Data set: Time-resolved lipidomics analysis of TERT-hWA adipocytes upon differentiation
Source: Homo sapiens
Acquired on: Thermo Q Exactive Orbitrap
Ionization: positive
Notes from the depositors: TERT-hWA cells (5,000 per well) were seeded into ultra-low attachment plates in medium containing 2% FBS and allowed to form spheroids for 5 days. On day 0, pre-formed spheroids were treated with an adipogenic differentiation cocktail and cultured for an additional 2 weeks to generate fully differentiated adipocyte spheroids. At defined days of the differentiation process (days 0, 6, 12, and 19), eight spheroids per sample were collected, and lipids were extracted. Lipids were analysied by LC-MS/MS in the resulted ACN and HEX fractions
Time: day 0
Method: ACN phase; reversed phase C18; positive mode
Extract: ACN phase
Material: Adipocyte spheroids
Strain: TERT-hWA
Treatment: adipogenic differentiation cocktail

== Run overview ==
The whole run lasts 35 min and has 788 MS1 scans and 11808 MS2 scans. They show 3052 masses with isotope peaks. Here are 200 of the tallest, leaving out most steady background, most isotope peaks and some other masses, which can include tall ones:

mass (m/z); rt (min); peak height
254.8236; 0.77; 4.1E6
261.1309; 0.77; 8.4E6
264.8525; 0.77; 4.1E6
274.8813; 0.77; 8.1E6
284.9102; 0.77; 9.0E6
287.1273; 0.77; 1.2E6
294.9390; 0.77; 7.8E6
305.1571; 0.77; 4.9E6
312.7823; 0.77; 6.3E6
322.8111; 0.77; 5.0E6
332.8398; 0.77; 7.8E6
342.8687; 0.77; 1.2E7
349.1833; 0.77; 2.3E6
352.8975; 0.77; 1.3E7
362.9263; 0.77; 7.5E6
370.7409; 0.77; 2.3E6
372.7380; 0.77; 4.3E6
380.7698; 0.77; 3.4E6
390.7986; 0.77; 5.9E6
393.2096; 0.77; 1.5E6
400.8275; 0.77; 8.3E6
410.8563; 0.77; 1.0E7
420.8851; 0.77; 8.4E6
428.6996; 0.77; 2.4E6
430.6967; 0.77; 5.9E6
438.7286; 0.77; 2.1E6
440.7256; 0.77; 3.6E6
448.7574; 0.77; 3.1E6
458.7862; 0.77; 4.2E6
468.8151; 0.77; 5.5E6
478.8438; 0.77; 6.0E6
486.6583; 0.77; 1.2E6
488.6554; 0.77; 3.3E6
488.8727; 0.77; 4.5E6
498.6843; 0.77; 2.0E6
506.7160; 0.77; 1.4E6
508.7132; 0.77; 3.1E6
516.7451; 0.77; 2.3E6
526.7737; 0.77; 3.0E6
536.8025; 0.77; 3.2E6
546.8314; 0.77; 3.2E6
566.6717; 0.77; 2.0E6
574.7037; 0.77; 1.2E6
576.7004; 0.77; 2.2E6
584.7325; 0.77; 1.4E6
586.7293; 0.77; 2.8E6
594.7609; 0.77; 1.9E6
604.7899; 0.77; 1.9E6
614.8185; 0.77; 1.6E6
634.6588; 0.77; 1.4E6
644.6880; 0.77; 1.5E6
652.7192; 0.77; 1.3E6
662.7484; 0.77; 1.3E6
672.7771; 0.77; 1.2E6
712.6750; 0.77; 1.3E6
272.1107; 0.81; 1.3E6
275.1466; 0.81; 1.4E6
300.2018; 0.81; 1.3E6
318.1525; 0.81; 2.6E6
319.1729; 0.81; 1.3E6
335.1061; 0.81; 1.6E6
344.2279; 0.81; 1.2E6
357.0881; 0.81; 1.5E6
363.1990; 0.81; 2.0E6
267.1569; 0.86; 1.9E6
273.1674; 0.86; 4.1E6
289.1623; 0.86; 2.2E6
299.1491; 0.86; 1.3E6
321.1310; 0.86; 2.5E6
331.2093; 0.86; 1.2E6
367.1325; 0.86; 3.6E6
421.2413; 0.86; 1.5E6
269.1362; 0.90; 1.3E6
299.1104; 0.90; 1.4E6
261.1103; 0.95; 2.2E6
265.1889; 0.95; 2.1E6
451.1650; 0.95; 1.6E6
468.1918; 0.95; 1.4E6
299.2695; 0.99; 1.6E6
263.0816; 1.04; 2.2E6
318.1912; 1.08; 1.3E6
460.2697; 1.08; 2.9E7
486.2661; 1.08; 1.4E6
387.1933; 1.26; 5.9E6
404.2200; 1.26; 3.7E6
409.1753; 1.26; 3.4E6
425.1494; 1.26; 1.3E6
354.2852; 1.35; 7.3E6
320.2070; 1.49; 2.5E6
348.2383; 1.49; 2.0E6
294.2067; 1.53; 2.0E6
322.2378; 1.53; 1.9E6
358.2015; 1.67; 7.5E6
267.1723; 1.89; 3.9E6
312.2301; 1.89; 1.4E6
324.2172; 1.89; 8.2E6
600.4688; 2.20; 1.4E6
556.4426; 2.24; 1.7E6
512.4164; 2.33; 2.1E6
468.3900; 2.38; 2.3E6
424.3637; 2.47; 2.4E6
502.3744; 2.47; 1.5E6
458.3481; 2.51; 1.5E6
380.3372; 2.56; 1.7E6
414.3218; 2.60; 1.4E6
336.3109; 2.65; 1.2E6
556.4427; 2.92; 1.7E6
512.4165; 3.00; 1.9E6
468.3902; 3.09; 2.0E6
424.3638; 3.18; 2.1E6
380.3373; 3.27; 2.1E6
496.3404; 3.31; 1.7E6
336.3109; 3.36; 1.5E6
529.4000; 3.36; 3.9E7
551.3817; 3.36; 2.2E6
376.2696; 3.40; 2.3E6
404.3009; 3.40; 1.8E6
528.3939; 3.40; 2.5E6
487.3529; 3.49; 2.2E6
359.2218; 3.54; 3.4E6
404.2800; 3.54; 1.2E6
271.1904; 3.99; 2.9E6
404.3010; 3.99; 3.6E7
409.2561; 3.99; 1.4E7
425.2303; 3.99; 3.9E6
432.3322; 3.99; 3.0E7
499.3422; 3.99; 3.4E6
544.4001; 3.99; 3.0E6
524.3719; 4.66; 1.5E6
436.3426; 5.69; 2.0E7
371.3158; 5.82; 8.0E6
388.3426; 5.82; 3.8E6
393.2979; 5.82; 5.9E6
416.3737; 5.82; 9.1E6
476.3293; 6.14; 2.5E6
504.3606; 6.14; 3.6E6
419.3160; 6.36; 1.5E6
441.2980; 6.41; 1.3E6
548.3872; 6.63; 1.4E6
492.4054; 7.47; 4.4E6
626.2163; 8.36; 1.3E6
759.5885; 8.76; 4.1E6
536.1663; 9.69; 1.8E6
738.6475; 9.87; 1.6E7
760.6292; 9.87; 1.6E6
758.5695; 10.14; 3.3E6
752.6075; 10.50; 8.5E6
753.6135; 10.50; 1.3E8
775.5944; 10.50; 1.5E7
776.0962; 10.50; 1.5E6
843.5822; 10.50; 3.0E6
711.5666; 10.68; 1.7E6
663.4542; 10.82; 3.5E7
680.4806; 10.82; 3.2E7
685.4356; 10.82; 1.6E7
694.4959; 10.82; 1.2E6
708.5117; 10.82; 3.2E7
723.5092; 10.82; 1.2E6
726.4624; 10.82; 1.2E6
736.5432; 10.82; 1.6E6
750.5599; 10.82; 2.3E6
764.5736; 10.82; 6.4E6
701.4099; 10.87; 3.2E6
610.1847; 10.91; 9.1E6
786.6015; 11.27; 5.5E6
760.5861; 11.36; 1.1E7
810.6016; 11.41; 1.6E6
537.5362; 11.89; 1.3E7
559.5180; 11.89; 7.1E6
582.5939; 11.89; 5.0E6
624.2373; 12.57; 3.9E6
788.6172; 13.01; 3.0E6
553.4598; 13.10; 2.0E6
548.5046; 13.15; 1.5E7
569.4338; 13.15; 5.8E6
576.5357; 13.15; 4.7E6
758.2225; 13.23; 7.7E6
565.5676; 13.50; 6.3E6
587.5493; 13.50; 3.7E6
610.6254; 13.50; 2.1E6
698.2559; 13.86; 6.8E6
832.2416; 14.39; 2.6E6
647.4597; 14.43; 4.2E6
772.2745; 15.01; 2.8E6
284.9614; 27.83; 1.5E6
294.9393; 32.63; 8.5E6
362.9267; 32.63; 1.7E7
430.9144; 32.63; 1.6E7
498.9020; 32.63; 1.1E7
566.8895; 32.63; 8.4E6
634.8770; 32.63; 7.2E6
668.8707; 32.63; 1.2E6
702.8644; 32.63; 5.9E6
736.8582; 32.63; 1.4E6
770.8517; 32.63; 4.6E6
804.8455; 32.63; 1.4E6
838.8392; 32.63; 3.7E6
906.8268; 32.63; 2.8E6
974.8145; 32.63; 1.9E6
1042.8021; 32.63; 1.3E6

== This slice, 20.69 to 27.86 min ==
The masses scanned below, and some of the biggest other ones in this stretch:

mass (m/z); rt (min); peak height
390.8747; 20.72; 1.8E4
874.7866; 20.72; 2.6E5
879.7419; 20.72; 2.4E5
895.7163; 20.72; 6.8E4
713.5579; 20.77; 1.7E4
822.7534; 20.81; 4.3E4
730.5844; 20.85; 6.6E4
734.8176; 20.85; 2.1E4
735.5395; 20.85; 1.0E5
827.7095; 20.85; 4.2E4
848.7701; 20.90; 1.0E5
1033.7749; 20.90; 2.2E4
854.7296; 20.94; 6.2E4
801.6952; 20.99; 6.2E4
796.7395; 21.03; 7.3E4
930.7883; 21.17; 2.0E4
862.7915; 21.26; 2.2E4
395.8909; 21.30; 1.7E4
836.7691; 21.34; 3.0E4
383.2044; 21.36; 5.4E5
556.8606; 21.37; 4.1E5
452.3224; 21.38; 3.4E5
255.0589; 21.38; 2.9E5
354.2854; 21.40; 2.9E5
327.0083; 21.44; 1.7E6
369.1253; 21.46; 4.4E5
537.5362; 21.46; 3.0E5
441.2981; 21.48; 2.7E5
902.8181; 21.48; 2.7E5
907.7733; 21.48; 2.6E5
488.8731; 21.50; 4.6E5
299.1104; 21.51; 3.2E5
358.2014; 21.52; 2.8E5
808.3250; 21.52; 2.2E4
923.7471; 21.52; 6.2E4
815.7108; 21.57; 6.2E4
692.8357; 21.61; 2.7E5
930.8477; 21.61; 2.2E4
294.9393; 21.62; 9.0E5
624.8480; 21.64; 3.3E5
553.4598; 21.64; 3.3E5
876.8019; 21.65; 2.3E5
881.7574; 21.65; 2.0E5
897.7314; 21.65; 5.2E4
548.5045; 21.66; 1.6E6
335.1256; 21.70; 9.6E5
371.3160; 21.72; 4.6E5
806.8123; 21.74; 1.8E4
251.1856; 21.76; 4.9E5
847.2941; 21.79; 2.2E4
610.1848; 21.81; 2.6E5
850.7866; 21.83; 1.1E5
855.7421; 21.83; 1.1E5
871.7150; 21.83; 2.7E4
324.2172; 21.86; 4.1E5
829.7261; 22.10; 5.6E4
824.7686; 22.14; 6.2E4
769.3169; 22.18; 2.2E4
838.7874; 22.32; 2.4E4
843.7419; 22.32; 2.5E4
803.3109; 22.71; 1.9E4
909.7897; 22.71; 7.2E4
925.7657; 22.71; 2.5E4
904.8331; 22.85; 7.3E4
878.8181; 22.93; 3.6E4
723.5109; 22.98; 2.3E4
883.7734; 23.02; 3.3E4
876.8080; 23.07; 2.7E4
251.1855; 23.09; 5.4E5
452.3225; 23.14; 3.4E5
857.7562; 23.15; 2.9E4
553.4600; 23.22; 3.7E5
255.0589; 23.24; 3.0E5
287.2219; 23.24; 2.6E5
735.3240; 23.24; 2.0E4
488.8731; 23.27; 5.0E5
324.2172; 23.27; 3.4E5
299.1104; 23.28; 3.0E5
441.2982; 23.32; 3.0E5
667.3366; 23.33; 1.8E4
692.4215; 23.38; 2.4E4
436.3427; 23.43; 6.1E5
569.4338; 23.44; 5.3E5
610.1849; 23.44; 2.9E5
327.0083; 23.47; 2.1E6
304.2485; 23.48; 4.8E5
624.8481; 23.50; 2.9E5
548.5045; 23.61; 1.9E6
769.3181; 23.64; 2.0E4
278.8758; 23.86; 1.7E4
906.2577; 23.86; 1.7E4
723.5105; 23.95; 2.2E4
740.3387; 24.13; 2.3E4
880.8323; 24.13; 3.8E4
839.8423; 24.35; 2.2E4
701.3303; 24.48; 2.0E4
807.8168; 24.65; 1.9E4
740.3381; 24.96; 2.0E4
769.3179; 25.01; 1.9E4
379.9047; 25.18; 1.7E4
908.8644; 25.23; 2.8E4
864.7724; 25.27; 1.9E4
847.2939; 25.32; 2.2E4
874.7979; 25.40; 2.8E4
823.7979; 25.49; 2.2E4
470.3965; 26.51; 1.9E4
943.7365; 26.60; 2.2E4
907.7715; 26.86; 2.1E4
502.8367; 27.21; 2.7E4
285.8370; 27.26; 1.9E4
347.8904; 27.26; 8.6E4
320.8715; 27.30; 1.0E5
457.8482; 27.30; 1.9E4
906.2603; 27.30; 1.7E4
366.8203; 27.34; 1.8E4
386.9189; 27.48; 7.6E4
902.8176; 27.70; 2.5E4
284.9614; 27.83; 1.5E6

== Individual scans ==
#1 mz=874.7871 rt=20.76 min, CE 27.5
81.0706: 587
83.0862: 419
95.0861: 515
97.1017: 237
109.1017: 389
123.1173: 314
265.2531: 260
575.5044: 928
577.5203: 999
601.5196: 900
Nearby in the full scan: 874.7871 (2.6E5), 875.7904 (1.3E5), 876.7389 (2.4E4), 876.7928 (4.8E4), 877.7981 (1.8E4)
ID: [M+NH4]+ of TG 52:3, C55H100O6 (rule-based lipid annotation). Only the total of carbons and double bonds is known.
Peaks: m/z 81.0706 C6H9+; m/z 83.0862 C6H11+; m/z 95.0861 C7H11+; m/z 97.1017 C7H13+; m/z 109.1017 C8H13+; m/z 123.1173 C9H15+; m/z 265.2531 C18H33O+; m/z 575.5044 C37H67O4+; m/z 577.5203 C37H69O4+; m/z 601.5196 C39H69O4+

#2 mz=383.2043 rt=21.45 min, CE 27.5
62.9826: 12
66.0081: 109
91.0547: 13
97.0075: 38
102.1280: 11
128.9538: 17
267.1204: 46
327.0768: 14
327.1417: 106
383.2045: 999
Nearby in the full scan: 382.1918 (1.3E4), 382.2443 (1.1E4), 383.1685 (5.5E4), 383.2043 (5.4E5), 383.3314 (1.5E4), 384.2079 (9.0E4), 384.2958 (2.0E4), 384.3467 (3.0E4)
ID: Likely Tributyl citrate, CCCCOC(=O)CC(O)(CC(=O)OCCCC)C(=O)OCCCC or a close isomer (C18H32O7, [M+Na]+). Estimated probability 0.78. Likely class: Carboxylic acids and derivatives.
Peaks: m/z 91.0547 C7H7+; m/z 267.1204 C12H20NaO5+; m/z 327.1417 C14H24NaO7+ (C4H8 lost); m/z 383.2045 C18H32NaO7+ (precursor)
Chance of each structure for C18H32O7 [M+Na]+: Tributyl citrate, CCCCOC(=O)CC(O)(CC(=O)OCCCC)C(=O)OCCCC, p=0.49; tris(2-methylpropyl) 2-hydroxypropane-1,2,3-tricarboxylate, CC(C)COC(=O)CC(O)(CC(=O)OCC(C)C)C(=O)OCC(C)C, p=0.05; something else, p=0.46

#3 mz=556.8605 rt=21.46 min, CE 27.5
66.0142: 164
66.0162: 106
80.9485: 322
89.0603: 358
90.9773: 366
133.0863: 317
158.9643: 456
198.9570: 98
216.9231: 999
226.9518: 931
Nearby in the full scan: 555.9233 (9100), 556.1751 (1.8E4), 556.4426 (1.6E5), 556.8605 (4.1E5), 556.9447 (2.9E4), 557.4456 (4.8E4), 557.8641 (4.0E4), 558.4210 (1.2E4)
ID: Reads as inorganic or metal-containing ion. Estimated probability 0.80.

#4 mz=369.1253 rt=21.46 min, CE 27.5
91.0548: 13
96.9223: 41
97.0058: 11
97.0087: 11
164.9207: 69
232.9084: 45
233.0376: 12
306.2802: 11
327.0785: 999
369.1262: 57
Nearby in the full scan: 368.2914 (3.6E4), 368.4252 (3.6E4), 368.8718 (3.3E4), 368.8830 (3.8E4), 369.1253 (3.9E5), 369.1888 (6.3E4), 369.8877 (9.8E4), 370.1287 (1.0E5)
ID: Tentatively 2-Isopropylphenyl diphenyl phosphate, CC(C)c1ccccc1OP(=O)(Oc1ccccc1)Oc1ccccc1 (C21H21O4P, [M+H]+). Estimated probability 0.56. Likely class: Organic phosphoric acids and derivatives.
Peaks: m/z 327.0785 C18H16O4P+ (C3H6 lost); m/z 369.1262 C21H22O4P+ (precursor)
Chance of each structure for C21H21O4P [M+H]+: 2-Isopropylphenyl diphenyl phosphate, CC(C)c1ccccc1OP(=O)(Oc1ccccc1)Oc1ccccc1, p=0.56; diphenyl (4-propan-2-ylphenyl) phosphate, CC(C)c1ccc(OP(=O)(Oc2ccccc2)Oc2ccccc2)cc1, p=0.16; something else, p=0.28

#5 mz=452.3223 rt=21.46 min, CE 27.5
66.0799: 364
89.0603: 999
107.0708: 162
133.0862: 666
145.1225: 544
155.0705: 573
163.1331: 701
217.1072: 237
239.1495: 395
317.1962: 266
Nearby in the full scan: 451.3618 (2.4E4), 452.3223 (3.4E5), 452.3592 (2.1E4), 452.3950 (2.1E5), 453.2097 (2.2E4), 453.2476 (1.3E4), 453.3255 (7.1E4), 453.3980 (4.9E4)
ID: Likely Bis[2-(2-butoxyethoxy)ethyl] hexandioate, CCCCOCCOCCOC(=O)CCCCC(=O)OCCOCCOCCCC (C22H42O8, [M+NH4]+). Estimated probability 0.71.
Peaks: m/z 89.0603 C4H9O2+; m/z 107.0708 C4H11O3+; m/z 133.0862 C6H13O3+; m/z 145.1225 C8H17O2+ (piece *CCOCCOCCCC); m/z 155.0705 C8H11O3+; m/z 163.1331 C8H19O3+ (piece *OCCOCCOCCCC); m/z 217.1072 C10H17O5+; m/z 239.1495 C10H23O6+
Chance of each structure for C22H42O8 [M+NH4]+: Bis[2-(2-butoxyethoxy)ethyl] hexandioate, CCCCOCCOCCOC(=O)CCCCC(=O)OCCOCCOCCCC, p=0.71; something else, p=0.29

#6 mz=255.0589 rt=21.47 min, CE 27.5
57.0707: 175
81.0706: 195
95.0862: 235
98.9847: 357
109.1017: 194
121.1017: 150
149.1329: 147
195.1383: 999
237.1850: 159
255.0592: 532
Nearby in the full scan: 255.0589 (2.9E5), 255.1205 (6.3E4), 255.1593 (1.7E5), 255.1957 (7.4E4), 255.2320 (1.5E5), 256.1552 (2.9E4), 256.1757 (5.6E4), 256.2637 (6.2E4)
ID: Unassigned. The spectrum may be mixed.

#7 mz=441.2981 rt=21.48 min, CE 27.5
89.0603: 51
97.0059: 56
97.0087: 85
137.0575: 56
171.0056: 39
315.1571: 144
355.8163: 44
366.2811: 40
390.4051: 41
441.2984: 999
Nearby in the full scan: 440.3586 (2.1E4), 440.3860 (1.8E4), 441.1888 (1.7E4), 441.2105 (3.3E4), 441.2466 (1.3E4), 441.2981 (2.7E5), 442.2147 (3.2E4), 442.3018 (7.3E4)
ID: Ion formula probably C26H42NaO4+. A better scan would help confirm this.

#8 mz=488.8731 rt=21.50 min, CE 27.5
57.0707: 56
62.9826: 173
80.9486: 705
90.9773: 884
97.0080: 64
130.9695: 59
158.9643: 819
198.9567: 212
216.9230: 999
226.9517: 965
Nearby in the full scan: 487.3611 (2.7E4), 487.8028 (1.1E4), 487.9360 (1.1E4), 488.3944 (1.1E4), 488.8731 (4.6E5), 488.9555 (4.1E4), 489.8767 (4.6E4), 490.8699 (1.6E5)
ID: Reads as inorganic or metal-containing ion. Estimated probability 0.80.

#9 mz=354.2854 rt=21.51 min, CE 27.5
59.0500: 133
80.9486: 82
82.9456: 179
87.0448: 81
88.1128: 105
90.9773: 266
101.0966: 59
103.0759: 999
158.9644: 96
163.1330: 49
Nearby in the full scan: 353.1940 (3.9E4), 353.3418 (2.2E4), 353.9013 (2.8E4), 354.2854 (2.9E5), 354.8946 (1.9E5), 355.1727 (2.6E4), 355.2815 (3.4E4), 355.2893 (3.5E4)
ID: Tentatively CCCCOCCOCCOCOCCOCCOCCCC (C17H36O6, [M+NH4]+). Estimated probability 0.61.
Peaks: m/z 59.0500 C3H7O+; m/z 87.0448 C4H7O2+; m/z 101.0966 C6H13O+; m/z 103.0759 C5H11O2+; m/z 163.1330 C8H19O3+
Chance of each structure for C17H36O6 [M+NH4]+: CCCCOCCOCCOCOCCOCCOCCCC, p=0.61; something else, p=0.39

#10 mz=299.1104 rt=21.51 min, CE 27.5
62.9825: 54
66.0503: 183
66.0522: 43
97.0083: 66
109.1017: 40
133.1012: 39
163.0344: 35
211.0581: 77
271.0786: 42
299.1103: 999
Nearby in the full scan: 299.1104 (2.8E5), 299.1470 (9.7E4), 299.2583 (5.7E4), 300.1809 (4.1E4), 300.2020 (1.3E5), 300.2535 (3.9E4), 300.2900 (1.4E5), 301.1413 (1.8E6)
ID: Ion formula C12H20NaO7+; adduct and structure open.

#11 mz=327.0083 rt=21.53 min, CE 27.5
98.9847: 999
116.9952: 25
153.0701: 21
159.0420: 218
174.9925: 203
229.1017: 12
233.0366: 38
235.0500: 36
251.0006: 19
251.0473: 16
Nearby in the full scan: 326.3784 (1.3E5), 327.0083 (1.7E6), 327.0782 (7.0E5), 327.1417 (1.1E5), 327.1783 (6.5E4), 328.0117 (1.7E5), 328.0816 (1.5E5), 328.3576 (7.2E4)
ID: Ion formula probably C9H19Cl3O4P+.

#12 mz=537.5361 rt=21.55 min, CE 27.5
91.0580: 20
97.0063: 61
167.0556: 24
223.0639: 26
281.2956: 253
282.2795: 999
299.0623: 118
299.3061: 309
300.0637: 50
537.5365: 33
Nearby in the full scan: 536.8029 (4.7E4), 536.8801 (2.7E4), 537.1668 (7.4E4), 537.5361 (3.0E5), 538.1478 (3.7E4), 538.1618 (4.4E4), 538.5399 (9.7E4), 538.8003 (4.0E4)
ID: Likely N-[2-(hexadecanoylamino)ethyl]hexadecanamide, CCCCCCCCCCCCCCCC(=O)NCCNC(=O)CCCCCCCCCCCCCCC or a close isomer (C34H68N2O2, [M+H]+). Estimated probability 0.72.
Peaks: m/z 281.2956 C18H37N2+; m/z 282.2795 C18H36NO+; m/z 299.3061 C18H39N2O+; m/z 537.5365 C34H69N2O2+ (precursor)

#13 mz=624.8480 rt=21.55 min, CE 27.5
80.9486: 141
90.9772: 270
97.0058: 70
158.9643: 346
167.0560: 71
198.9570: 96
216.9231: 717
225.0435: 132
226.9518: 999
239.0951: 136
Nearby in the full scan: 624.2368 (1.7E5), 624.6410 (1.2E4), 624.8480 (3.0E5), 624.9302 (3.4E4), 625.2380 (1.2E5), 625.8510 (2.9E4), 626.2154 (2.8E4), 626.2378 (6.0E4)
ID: Reads as inorganic or metal-containing ion. Estimated probability 0.80.

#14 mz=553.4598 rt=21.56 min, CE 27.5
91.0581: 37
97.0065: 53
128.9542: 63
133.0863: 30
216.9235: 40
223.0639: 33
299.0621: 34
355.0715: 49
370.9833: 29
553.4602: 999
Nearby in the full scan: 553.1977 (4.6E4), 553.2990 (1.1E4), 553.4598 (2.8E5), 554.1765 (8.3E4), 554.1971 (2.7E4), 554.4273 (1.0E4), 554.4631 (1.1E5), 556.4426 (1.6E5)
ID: Ion formula C35H62NaO3+; adduct and structure open. Another ion of the same compound would help confirm this.

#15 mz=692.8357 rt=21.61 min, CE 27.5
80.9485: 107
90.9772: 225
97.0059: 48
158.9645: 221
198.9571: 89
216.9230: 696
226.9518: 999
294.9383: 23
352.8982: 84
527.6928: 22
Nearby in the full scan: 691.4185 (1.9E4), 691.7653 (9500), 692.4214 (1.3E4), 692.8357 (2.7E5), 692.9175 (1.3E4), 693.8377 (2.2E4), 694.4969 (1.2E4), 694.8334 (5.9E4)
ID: Reads as inorganic or metal-containing ion. Estimated probability 0.80.

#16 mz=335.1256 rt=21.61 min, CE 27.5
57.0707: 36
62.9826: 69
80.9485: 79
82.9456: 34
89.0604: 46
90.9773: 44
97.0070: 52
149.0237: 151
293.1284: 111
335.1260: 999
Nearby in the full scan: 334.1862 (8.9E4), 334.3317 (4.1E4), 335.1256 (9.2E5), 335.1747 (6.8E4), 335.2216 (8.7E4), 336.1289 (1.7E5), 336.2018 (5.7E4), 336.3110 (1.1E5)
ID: Ion formula C19H20NaO4+; adduct and structure open. Another ion of the same compound would help confirm this.

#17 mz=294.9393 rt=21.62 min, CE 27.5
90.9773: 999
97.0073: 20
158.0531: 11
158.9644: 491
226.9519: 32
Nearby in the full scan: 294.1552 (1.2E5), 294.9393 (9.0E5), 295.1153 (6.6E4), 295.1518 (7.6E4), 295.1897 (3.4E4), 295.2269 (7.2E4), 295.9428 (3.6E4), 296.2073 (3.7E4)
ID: Reads as salt cluster ion. Estimated probability 0.80.

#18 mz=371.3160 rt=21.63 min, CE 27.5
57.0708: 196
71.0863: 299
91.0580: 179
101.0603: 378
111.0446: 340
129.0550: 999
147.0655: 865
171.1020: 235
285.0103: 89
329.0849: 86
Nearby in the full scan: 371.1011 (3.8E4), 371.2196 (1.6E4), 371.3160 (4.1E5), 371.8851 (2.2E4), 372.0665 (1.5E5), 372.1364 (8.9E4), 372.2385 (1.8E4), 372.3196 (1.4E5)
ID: Likely Di(2-ethylhexyl) adipate, CCCCC(CC)COC(=O)CCCCC(=O)OCC(CC)CCCC (C22H42O4, [M+H]+). Estimated probability 0.85. Likely class: Fatty Acyls.
Peaks: m/z 57.0708 C4H9+ (piece *CCCC); m/z 71.0863 C5H11+; m/z 101.0603 C5H9O2+; m/z 111.0446 C6H7O2+; m/z 129.0550 C6H9O3+; m/z 147.0655 C6H11O4+; m/z 171.1020 C9H15O3+
Chance of each structure for C22H42O4 [M+H]+: Di(2-ethylhexyl) adipate, CCCCC(CC)COC(=O)CCCCC(=O)OCC(CC)CCCC, p=0.85; something else, p=0.15

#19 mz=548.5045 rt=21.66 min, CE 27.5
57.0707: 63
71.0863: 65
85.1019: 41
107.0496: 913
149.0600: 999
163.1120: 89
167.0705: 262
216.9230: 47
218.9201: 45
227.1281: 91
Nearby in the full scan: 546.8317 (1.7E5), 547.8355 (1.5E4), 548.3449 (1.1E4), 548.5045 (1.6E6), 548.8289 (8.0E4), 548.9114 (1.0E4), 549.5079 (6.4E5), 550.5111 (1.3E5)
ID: Likely Irganox 1076, CCCCCCCCCCCCCCCCCCOC(=O)CCc1cc(C(C)(C)C)c(O)c(C(C)(C)C)c1 or a close isomer (C35H62O3, [M+NH4]+). Estimated probability 0.83. Likely class: Fatty Acyls.
Peaks: m/z 57.0707 C4H9+; m/z 71.0863 C5H11+; m/z 85.1019 C6H13+; m/z 107.0496 C7H7O+; m/z 149.0600 C9H9O2+; m/z 163.1120 C11H15O+; m/z 167.0705 C9H11O3+

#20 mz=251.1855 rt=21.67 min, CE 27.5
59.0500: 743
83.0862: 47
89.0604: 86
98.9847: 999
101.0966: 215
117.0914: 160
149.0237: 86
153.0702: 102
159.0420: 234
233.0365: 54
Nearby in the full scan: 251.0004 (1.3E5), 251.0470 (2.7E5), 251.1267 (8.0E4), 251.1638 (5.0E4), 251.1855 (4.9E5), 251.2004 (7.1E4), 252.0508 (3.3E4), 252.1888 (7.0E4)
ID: Likely formula C12H26O5 ([M+H]+, ion C12H27O5+). The spectrum may be mixed.

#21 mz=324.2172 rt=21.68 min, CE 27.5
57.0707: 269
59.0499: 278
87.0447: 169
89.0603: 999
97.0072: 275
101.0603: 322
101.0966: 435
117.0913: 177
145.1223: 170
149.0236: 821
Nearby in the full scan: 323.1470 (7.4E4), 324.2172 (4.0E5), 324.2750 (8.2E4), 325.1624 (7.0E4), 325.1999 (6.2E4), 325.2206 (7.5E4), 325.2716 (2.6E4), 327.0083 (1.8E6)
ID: Tentatively Dipentyl phthalate, CCCCCOC(=O)c1ccccc1C(=O)OCCCCC or a related isomer (C18H26O4, [M+NH4]+). Estimated probability 0.56.
Peaks: m/z 57.0707 C4H9+; m/z 59.0499 C3H7O+; m/z 87.0447 C4H7O2+; m/z 101.0603 C5H9O2+; m/z 101.0966 C6H13O+; m/z 117.0913 C6H13O2+; m/z 145.1223 C8H17O2+; m/z 149.0236 C8H5O3+

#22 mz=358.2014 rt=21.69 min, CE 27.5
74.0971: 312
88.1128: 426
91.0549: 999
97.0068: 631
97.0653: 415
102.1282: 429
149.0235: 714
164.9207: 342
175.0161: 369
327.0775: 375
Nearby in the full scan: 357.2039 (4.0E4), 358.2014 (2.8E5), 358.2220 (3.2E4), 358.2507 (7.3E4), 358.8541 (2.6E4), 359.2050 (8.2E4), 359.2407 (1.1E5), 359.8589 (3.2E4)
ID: Ion formula probably C21H28NO4+. A better scan would help confirm this.

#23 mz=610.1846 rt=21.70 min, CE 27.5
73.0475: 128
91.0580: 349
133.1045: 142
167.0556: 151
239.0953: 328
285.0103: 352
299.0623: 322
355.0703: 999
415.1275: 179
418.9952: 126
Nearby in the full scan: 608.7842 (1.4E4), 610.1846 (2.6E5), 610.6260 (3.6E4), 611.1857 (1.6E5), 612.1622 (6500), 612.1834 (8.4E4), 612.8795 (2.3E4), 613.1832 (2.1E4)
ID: Reads as siloxane background ion. Estimated probability 0.95.

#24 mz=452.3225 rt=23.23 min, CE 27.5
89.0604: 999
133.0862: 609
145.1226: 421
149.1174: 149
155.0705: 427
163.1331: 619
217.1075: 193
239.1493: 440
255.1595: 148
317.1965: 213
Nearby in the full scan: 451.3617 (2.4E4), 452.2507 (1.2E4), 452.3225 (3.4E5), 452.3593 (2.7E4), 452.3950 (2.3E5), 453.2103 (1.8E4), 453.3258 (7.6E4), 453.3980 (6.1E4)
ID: Likely Bis[2-(2-butoxyethoxy)ethyl] hexandioate, CCCCOCCOCCOC(=O)CCCCC(=O)OCCOCCOCCCC (C22H42O8, [M+NH4]+). Estimated probability 0.72.
Peaks: m/z 89.0604 C4H9O2+; m/z 133.0862 C6H13O3+; m/z 145.1226 C8H17O2+ (piece *CCOCCOCCCC); m/z 149.1174 C7H17O3+; m/z 155.0705 C8H11O3+; m/z 163.1331 C8H19O3+ (piece *OCCOCCOCCCC); m/z 217.1075 C10H17O5+; m/z 239.1493 C10H23O6+
Chance of each structure for C22H42O8 [M+NH4]+: Bis[2-(2-butoxyethoxy)ethyl] hexandioate, CCCCOCCOCCOC(=O)CCCCC(=O)OCCOCCOCCCC, p=0.72; something else, p=0.28

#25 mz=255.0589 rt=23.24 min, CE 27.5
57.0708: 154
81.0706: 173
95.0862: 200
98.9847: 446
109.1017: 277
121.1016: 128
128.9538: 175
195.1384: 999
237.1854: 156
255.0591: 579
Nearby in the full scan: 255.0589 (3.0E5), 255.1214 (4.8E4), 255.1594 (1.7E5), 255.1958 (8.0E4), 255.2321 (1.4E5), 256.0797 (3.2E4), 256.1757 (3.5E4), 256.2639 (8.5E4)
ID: Not annotated. The spectrum may be mixed.

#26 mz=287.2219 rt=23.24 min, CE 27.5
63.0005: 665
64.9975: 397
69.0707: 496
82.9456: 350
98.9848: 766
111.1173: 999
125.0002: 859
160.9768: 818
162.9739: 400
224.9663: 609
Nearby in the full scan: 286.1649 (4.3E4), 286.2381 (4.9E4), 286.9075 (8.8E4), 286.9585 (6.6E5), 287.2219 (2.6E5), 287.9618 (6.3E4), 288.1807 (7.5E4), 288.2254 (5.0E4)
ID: Likely formula C16H30O4 ([M+H]+, ion C16H31O4+). Much of the strong signal is not assigned to this ion. The spectrum may be mixed.

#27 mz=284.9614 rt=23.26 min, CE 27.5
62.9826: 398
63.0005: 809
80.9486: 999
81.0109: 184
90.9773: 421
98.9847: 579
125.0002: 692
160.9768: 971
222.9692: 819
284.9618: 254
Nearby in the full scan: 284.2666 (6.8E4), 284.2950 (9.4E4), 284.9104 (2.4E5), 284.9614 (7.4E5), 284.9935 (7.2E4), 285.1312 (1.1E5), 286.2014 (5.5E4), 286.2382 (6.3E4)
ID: Tris(2-chloroethyl) phosphate, O=P(OCCCl)(OCCCl)OCCCl; C6H12Cl3O4P, [M+H]+. No standard was run. Estimated probability 0.99. Likely class: Organic phosphoric acids and derivatives.
Chance of each structure for C6H12Cl3O4P [M+H]+: Tris(2-chloroethyl) phosphate, O=P(OCCCl)(OCCCl)OCCCl, p=0.99; something else, p=0.01

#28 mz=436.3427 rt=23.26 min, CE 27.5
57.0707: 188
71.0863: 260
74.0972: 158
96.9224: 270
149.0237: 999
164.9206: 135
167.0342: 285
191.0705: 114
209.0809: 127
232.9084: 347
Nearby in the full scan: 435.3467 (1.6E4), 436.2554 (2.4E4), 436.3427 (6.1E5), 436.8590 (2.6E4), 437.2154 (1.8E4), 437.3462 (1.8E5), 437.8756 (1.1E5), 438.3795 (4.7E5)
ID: Tentatively Diisononyl phthalate, CC(C)CCCCCCOC(=O)c1ccccc1C(=O)OCCCCCCC(C)C or a related isomer (C26H42O4, [M+NH4]+). Estimated probability 0.66.
Peaks: m/z 57.0707 C4H9+; m/z 71.0863 C5H11+; m/z 149.0237 C8H5O3+; m/z 167.0342 C8H7O4+; m/z 191.0705 C11H11O3+; m/z 209.0809 C11H13O4+
Chance of each structure for C26H42O4 [M+NH4]+: Diisononyl phthalate, CC(C)CCCCCCOC(=O)c1ccccc1C(=O)OCCCCCCC(C)C, p=0.26; 3-O-pentadecyl 1-O-propyl benzene-1,3-dicarboxylate, CCCCCCCCCCCCCCCOC(=O)c1cccc(C(=O)OCCC)c1, p=0.03; Dinonyl phthalate, CCCCCCCCCOC(=O)c1ccccc1C(=O)OCCCCCCCCC, p=0.03; Octyl decyl phthalate, CCCCCCCCCCOC(=O)c1ccccc1C(=O)OCCCCCCCC, p=0.03; something else, p=0.65

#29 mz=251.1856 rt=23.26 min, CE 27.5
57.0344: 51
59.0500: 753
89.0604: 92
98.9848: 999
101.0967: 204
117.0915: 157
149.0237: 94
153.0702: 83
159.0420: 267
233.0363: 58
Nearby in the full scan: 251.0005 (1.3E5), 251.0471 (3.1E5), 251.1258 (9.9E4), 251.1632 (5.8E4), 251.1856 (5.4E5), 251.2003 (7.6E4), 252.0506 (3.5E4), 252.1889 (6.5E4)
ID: Likely formula C12H26O5 ([M+H]+, ion C12H27O5+). The spectrum may be mixed.

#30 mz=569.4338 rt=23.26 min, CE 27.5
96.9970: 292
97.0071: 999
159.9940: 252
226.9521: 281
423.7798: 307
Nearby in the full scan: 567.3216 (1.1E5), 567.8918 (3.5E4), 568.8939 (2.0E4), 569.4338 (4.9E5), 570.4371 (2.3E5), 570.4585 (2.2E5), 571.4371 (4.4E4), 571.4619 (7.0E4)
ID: Ion formula C35H62KO3+; adduct and structure open. Another ion of the same compound would help confirm this. Much of the strong signal is not assigned to this ion.

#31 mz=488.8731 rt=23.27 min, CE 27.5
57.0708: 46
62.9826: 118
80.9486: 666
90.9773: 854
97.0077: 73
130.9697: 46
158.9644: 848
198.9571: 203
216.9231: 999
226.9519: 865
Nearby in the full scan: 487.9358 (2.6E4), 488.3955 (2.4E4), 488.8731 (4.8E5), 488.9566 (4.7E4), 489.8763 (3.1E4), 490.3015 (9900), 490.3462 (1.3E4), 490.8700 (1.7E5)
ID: Reads as inorganic or metal-containing ion. Estimated probability 0.80.

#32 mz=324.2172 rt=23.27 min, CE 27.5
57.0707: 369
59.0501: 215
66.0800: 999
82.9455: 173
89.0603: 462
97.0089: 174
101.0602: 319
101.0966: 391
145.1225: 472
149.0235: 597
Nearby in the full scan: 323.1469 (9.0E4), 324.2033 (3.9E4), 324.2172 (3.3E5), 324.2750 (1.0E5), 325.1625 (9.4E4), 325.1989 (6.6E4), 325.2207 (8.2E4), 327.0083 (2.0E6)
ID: Ion formula probably C18H30NO4+. Estimated probability 0.81.
Peaks: m/z 57.0707 C4H9+; m/z 59.0501 C3H7O+; m/z 101.0602 C5H9O2+; m/z 101.0966 C6H13O+; m/z 145.1225 C8H17O2+; m/z 149.0235 C8H5O3+

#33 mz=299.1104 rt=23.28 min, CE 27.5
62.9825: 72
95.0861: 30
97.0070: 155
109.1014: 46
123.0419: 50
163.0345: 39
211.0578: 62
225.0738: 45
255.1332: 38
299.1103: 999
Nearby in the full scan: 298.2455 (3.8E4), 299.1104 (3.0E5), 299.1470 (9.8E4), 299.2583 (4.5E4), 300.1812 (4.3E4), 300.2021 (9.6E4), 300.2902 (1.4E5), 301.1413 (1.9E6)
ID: Ion formula C12H20NaO7+; adduct and structure open.

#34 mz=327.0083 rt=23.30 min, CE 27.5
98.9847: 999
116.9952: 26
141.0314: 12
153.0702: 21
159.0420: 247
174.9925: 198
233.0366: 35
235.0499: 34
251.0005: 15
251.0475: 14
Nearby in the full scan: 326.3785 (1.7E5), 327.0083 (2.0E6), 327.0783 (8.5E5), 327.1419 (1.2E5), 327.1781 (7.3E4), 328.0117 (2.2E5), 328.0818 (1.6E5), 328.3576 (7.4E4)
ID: Ion formula probably C9H19Cl3O4P+.

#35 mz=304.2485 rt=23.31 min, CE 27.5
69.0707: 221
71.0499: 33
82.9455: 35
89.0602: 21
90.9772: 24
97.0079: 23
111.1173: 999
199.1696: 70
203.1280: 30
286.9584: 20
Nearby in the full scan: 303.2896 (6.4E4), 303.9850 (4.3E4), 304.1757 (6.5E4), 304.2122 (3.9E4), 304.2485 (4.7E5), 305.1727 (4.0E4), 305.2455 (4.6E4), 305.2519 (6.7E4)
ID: Likely 2,2,4-Trimethyl-1,3-pentadienol diisobutyrate, CC(C)C(=O)OCC(C)(C)C(OC(=O)C(C)C)C(C)C (C16H30O4, [M+NH4]+). Estimated probability 0.88. Likely class: Carboxylic acids and derivatives.
Peaks: m/z 69.0707 C5H9+; m/z 111.1173 C8H15+; m/z 199.1696 C12H23O2+
Chance of each structure for C16H30O4 [M+NH4]+: 2,2,4-Trimethyl-1,3-pentadienol diisobutyrate, CC(C)C(=O)OCC(C)(C)C(OC(=O)C(C)C)C(C)C, p=0.88; (3-butanoyloxy-2,2,4-trimethylpentyl) butanoate, CCCC(=O)OCC(C)(C)C(OC(=O)CCC)C(C)C, p=0.04; something else, p=0.08

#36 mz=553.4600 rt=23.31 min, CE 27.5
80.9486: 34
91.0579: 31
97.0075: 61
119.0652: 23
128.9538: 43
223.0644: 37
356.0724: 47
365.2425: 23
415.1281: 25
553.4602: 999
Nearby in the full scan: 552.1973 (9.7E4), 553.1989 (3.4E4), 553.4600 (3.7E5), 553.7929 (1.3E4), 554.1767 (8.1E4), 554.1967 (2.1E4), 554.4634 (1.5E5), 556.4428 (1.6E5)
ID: Ion formula C35H62NaO3+; adduct and structure open. Another ion of the same compound would help confirm this.

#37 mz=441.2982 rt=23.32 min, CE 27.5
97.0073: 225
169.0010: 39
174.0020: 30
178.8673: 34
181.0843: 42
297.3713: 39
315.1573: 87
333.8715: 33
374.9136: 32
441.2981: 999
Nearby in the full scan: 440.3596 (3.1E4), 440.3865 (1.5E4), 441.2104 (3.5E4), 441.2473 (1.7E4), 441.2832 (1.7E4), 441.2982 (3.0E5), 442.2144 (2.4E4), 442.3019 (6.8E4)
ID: Ion formula probably C26H42NaO4+. A better scan would help confirm this.

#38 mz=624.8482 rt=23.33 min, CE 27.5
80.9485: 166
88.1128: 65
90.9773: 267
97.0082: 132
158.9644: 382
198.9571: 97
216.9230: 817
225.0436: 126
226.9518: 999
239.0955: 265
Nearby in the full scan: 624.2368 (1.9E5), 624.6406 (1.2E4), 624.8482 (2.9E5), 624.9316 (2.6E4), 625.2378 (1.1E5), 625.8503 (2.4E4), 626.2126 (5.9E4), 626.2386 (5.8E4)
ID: Reads as inorganic or metal-containing ion. Estimated probability 0.80.

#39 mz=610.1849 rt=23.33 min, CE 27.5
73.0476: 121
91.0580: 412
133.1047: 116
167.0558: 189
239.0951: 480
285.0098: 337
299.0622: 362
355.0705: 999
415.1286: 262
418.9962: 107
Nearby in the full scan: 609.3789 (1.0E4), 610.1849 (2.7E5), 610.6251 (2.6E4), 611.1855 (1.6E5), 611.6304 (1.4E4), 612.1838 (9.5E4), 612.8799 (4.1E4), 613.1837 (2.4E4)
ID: Reads as siloxane background ion. Estimated probability 0.95.

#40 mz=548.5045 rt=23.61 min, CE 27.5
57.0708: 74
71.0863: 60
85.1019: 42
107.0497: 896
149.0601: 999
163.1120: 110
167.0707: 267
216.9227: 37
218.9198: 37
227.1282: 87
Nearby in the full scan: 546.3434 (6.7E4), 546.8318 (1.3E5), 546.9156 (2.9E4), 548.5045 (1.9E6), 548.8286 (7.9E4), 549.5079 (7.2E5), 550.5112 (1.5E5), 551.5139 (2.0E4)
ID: Ion formula C35H66NO3+; adduct and structure open. Estimated probability 0.99. Likely class: Fatty Acyls.
Peaks: m/z 57.0708 C4H9+; m/z 71.0863 C5H11+; m/z 85.1019 C6H13+; m/z 107.0497 C7H7O+; m/z 149.0601 C9H9O2+; m/z 163.1120 C11H15O+; m/z 167.0707 C9H11O3+

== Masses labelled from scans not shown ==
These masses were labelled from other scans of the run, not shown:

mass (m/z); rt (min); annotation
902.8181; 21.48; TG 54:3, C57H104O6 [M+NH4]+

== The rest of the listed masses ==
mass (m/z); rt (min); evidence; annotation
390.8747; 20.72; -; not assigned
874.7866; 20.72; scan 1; TG 52:3, C55H100O6 [M+NH4]+
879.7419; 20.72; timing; probably [M+Na]+ of the molecule that gives 874.7866 (TG 52:3)
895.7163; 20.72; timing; probably [M+K]+ of the molecule that gives 874.7866 (TG 52:3)
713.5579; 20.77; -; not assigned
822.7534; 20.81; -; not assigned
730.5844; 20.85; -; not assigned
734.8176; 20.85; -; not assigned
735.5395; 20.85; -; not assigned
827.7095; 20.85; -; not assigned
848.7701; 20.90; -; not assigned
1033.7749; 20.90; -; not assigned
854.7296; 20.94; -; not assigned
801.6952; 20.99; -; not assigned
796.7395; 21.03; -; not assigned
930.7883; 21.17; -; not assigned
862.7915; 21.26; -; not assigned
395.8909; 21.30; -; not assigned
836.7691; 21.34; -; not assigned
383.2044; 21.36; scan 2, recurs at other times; likely Tributyl citrate or an isomer, C18H32O7 [M+Na]+, usually a lab contaminant (perhaps background, or a peak's tail)
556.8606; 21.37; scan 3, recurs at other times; probably an inorganic or metal-containing ion (perhaps background, or a peak's tail)
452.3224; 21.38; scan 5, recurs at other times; likely Bis[2-(2-butoxyethoxy)ethyl] hexandioate, C22H42O8 [M+NH4]+, usually a lab contaminant (perhaps background, or a peak's tail)
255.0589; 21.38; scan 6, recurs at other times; not assigned (perhaps background, or a peak's tail)
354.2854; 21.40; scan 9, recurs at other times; tentatively CCCCOCCOCCOCOCCOCCOCCCC, C17H36O6 [M+NH4]+, usually a lab contaminant (perhaps background, or a peak's tail)
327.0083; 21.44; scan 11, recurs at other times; tentatively C9H19Cl3O4P+ (perhaps background, or a peak's tail)
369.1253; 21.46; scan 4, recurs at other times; tentatively 2-Isopropylphenyl diphenyl phosphate, C21H21O4P [M+H]+, usually a lab contaminant (perhaps background, or a peak's tail)
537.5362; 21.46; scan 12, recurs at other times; likely N-[2-(hexadecanoylamino)ethyl]hexadecanamide or an isomer, C34H68N2O2 [M+H]+, usually a lab contaminant (perhaps background, or a peak's tail)
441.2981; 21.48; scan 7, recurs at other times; tentatively C26H42NaO4+ (perhaps background, or a peak's tail)
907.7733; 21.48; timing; probably [M+Na]+ of the molecule that gives 902.8181 (TG 54:3)
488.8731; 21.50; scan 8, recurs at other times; probably an inorganic or metal-containing ion (perhaps background, or a peak's tail)
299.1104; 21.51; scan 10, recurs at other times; probably C12H20NaO7+ (perhaps background, or a peak's tail)
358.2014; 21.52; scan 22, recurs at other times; tentatively C21H28NO4+ (perhaps background, or a peak's tail)
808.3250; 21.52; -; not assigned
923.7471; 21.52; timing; probably [M+K]+ of the molecule that gives 902.8181 (TG 54:3)
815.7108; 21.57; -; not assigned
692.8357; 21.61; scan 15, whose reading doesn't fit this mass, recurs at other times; not assigned (perhaps background, or a peak's tail)
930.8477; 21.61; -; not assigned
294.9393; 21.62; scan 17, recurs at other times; probably a salt cluster ion (perhaps background, or a peak's tail)
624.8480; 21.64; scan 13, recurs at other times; probably an inorganic or metal-containing ion (perhaps background, or a peak's tail)
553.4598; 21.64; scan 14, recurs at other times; probably C35H62NaO3+ (perhaps background, or a peak's tail)
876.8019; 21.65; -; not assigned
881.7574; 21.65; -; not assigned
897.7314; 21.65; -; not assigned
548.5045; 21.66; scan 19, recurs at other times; likely Irganox 1076 or an isomer, C35H62O3 [M+NH4]+, usually a lab contaminant (perhaps background, or a peak's tail)
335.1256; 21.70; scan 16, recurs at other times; probably C19H20NaO4+ (perhaps background, or a peak's tail)
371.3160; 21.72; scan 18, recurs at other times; likely Di(2-ethylhexyl) adipate, C22H42O4 [M+H]+, usually a lab contaminant (perhaps background, or a peak's tail)
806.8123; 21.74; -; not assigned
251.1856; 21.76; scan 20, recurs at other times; probably C12H26O5 [M+H]+ (the spectrum may be mixed) (perhaps background, or a peak's tail)
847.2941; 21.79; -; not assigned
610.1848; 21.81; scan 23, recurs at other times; probably a siloxane background ion (perhaps background, or a peak's tail)
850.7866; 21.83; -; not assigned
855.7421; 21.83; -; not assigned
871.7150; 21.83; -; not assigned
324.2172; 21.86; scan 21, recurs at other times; tentatively Dipentyl phthalate or an isomer, C18H26O4 [M+NH4]+, usually a lab contaminant (perhaps background, or a peak's tail)
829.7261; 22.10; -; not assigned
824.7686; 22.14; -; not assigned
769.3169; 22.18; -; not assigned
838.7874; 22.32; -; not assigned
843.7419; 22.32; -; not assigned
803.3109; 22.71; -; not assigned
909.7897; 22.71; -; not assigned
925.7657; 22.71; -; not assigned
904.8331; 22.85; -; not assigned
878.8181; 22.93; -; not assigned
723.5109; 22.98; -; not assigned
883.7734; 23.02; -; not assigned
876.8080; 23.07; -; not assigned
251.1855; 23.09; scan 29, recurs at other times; probably C12H26O5 [M+H]+ (the spectrum may be mixed) (perhaps background, or a peak's tail)
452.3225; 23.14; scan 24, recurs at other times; likely Bis[2-(2-butoxyethoxy)ethyl] hexandioate, C22H42O8 [M+NH4]+, usually a lab contaminant (perhaps background, or a peak's tail)
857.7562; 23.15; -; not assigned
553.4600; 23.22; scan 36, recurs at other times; probably C35H62NaO3+ (perhaps background, or a peak's tail)
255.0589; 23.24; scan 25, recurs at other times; not assigned (perhaps background, or a peak's tail)
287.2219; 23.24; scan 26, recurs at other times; probably C16H30O4 [M+H]+ (the spectrum may be mixed) (perhaps background, or a peak's tail)
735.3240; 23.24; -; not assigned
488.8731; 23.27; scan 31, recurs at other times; probably an inorganic or metal-containing ion (perhaps background, or a peak's tail)
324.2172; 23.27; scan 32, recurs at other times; tentatively C18H30NO4+ (perhaps background, or a peak's tail)
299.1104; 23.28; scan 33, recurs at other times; probably C12H20NaO7+ (perhaps background, or a peak's tail)
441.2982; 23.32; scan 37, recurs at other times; tentatively C26H42NaO4+ (perhaps background, or a peak's tail)
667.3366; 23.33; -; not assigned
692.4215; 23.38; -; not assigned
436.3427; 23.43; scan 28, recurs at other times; tentatively Diisononyl phthalate or an isomer, C26H42O4 [M+NH4]+, usually a lab contaminant (perhaps background, or a peak's tail)
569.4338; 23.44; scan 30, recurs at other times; probably C35H62KO3+ (the spectrum may be mixed) (perhaps background, or a peak's tail)
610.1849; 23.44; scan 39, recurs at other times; probably a siloxane background ion (perhaps background, or a peak's tail)
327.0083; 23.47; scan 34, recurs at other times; tentatively C9H19Cl3O4P+ (perhaps background, or a peak's tail)
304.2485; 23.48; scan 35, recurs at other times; likely 2,2,4-Trimethyl-1,3-pentadienol diisobutyrate, C16H30O4 [M+NH4]+, usually a lab contaminant (perhaps background, or a peak's tail)
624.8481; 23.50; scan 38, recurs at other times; probably an inorganic or metal-containing ion (perhaps background, or a peak's tail)
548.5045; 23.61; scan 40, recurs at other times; C35H66NO3+ (perhaps background, or a peak's tail)
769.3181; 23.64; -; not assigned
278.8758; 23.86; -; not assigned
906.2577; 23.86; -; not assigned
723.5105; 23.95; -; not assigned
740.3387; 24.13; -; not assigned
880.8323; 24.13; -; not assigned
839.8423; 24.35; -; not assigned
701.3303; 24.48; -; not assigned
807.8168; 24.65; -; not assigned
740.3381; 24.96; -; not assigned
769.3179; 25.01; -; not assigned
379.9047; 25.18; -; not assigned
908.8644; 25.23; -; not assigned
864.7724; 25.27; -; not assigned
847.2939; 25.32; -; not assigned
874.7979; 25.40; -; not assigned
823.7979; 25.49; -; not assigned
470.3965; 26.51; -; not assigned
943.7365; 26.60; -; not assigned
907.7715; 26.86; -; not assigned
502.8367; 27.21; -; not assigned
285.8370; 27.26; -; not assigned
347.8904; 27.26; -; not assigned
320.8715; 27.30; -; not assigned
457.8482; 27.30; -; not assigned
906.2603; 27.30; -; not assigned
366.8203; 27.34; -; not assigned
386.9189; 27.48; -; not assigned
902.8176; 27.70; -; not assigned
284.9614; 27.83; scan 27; Tris(2-chloroethyl) phosphate, C6H12Cl3O4P [M+H]+, usually a lab contaminant

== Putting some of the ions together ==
- At 20.72 min, 3 masses probably come from one molecule, TG 52:3 (C55H100O6): 874.7866 [M+NH4]+, 879.7419 [M+Na]+ and 895.7163 [M+K]+.
- At 21.48 min, 3 masses probably come from one molecule, TG 54:3 (C57H104O6): 902.8181 [M+NH4]+, 907.7733 [M+Na]+ and 923.7471 [M+K]+.